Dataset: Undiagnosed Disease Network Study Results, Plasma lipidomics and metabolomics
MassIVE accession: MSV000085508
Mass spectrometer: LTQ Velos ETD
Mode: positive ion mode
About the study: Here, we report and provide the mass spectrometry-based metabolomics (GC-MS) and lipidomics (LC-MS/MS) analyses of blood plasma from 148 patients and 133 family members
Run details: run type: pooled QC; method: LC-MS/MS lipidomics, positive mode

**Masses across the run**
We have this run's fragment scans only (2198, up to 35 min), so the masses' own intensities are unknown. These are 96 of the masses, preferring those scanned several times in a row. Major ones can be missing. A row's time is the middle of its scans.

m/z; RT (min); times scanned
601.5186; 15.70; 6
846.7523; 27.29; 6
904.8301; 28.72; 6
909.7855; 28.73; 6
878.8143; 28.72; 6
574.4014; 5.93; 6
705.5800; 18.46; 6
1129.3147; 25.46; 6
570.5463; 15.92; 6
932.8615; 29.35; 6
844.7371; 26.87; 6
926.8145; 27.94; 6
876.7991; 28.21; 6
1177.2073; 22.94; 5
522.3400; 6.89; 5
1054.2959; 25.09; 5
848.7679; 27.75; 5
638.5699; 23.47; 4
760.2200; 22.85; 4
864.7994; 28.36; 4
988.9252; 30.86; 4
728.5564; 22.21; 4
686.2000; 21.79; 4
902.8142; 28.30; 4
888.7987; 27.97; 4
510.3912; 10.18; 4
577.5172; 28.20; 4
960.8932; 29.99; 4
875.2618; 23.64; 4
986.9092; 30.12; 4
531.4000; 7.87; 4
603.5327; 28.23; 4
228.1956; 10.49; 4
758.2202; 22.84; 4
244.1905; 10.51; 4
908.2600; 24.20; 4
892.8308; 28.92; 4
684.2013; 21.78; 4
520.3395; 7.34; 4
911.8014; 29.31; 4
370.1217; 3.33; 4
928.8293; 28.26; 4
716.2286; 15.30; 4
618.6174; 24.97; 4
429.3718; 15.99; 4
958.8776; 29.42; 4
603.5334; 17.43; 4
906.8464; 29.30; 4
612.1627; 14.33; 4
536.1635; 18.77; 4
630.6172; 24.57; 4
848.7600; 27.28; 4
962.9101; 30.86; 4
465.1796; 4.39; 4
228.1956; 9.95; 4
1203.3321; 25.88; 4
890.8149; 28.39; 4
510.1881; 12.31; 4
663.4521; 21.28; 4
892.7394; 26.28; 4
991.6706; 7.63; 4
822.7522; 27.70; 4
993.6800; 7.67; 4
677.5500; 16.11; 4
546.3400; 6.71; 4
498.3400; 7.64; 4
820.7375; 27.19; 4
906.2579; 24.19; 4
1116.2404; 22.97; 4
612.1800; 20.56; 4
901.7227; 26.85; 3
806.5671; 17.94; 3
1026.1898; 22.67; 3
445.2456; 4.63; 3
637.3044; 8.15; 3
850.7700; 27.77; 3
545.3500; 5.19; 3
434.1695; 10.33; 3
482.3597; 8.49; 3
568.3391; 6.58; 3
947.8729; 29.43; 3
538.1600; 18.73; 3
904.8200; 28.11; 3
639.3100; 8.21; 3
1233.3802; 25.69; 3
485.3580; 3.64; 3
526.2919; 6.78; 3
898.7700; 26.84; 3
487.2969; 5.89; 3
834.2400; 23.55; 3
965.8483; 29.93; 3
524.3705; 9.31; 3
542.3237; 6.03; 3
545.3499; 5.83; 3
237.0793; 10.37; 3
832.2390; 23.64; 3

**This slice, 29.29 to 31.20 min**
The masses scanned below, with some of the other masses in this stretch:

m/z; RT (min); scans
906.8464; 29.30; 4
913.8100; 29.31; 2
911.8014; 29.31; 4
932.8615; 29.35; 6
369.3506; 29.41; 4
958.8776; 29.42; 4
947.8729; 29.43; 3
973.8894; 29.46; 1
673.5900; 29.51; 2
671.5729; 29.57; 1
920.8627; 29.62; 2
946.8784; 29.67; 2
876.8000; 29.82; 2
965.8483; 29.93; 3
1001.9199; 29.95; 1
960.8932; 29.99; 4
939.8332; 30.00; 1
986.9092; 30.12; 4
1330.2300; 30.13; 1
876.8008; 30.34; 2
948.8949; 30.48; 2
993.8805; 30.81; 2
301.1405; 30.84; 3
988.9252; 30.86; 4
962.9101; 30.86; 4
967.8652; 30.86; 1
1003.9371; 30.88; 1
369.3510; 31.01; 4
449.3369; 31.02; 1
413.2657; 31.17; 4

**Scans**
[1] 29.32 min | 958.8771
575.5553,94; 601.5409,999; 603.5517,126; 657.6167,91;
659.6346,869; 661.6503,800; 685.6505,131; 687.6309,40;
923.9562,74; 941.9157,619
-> Tentative composition C61H116NO6+.
Fragment ions: m/z 601.5409 C36H73O6+; m/z 657.6167 C44H81O3+; m/z 659.6346 C44H83O3+; m/z 661.6503 C44H85O3+; m/z 685.6505 C46H85O3+

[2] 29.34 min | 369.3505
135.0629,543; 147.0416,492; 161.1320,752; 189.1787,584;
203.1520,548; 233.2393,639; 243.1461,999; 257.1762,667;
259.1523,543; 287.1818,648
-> Ion formula C27H45+; adduct and structure open. This scan alone may not settle the call. Some main peaks are unassigned, so the spectrum may be mixed.

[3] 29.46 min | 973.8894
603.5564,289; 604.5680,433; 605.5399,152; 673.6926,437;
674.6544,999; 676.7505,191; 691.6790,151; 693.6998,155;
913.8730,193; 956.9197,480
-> Ion formula C61H117N2O6+; adduct and structure open. Another ion of the same compound would help confirm this. Estimated probability 0.96.
Fragment ions: m/z 603.5564 C36H75O6+; m/z 604.5680 C39H74NO3+; m/z 693.6998 C48H89N2+

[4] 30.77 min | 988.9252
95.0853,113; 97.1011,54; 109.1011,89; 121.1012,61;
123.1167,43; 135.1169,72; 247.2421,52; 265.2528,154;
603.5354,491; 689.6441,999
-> Level 3: TG 60:2 | C63H118O6 | [M+NH4]+. Sum composition; the individual chains are not resolved.
Fragment ions: m/z 95.0853 C7H11+; m/z 97.1011 C7H13+; m/z 109.1011 C8H13+; m/z 121.1012 C9H13+; m/z 123.1167 C9H15+; m/z 135.1169 C10H15+; m/z 247.2421 C18H31+; m/z 265.2528 C18H33O+; m/z 603.5354 C39H71O4+; m/z 689.6441 C45H85O4+

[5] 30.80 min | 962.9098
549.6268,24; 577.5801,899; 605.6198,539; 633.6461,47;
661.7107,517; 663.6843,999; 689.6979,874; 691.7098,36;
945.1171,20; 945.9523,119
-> Tentative composition C61H120NO6+.

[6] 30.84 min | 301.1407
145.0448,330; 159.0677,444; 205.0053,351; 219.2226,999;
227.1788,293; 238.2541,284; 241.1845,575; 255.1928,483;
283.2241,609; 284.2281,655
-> Tentative composition C16H22NaO4+. This scan alone may not settle the call.

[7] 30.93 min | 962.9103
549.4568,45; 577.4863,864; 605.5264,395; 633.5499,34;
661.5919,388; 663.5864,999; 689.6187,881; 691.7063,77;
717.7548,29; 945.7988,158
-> Ion formula C61H120NO6+; adduct and structure open. This scan alone may not settle the call. Some main peaks are unassigned, so the spectrum may be mixed.

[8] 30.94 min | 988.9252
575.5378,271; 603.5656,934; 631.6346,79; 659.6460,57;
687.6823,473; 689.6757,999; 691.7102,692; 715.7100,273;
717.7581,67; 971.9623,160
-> Tentative composition C63H122NO6+.

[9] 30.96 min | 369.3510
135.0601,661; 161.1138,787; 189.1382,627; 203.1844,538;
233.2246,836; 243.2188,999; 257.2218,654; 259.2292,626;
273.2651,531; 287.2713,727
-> Ion formula C27H45+; adduct and structure open. This scan alone may not settle the call. Some main peaks are unassigned, so the spectrum may be mixed.

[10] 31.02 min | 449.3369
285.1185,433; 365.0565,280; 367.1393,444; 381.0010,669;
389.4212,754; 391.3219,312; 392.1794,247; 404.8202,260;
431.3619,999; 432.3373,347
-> Tentative composition C26H45N2O4+. This scan alone may not settle the call. Some main peaks are unassigned, so the spectrum may be mixed.

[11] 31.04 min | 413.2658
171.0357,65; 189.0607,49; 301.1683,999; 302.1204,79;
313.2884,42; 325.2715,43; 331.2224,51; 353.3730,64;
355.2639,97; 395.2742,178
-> Tentative composition C24H38NaO4+. This scan alone may not settle the call.

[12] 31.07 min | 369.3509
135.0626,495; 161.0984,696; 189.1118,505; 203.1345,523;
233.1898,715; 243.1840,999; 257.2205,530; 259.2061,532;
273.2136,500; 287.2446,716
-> Ion formula C27H45+; adduct and structure open. This scan alone may not settle the call. Some main peaks are unassigned, so the spectrum may be mixed.

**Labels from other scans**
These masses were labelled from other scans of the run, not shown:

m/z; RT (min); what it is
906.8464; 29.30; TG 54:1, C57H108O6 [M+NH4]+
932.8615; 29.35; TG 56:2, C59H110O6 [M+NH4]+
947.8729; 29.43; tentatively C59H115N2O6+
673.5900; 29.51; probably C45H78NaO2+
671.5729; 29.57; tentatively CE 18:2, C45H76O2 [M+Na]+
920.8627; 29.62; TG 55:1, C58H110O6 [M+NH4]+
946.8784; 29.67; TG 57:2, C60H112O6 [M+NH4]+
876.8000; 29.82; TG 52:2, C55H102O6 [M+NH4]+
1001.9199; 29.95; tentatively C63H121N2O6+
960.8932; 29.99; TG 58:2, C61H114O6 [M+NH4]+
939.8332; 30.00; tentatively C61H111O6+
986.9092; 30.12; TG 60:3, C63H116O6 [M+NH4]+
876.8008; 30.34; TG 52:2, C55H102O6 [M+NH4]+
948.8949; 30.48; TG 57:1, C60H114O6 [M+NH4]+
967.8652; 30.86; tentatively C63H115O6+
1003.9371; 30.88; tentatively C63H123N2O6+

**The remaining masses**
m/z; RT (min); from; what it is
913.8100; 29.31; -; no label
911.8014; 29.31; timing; probably [M+Na]+ of the molecule that gives 906.8464 (TG 54:1)
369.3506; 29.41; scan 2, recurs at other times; probably C27H45+ (the spectrum may be mixed) (perhaps background, or a peak's tail)
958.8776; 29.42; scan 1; tentatively C61H116NO6+
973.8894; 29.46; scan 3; probably C61H117N2O6+
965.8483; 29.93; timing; probably [M+Na]+ of the molecule that gives 960.8932 (TG 58:2)
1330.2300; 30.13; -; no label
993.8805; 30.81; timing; probably [M+Na]+ of the molecule that gives 988.9252 (TG 60:2)
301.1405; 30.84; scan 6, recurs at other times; tentatively C16H22NaO4+ (perhaps background, or a peak's tail)
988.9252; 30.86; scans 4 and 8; TG 60:2, C63H118O6 [M+NH4]+
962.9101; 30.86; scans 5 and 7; tentatively C61H120NO6+
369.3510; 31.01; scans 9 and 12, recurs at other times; probably C27H45+ (the spectrum may be mixed) (perhaps background, or a peak's tail)
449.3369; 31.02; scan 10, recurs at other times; tentatively C26H45N2O4+ (the spectrum may be mixed) (perhaps background, or a peak's tail)
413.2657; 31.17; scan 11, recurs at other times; tentatively C24H38NaO4+ (perhaps background, or a peak's tail)

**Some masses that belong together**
- At 29.30 min, 2 masses probably come from one molecule, TG 54:1 (C57H108O6): 906.8464 [M+NH4]+ and 911.8014 [M+Na]+.
- At 29.99 min, 2 masses probably come from one molecule, TG 58:2 (C61H114O6): 960.8932 [M+NH4]+ and 965.8483 [M+Na]+.
- At 30.86 min, 2 masses probably come from one molecule, TG 60:2 (C63H118O6): 988.9252 [M+NH4]+ and 993.8805 [M+Na]+.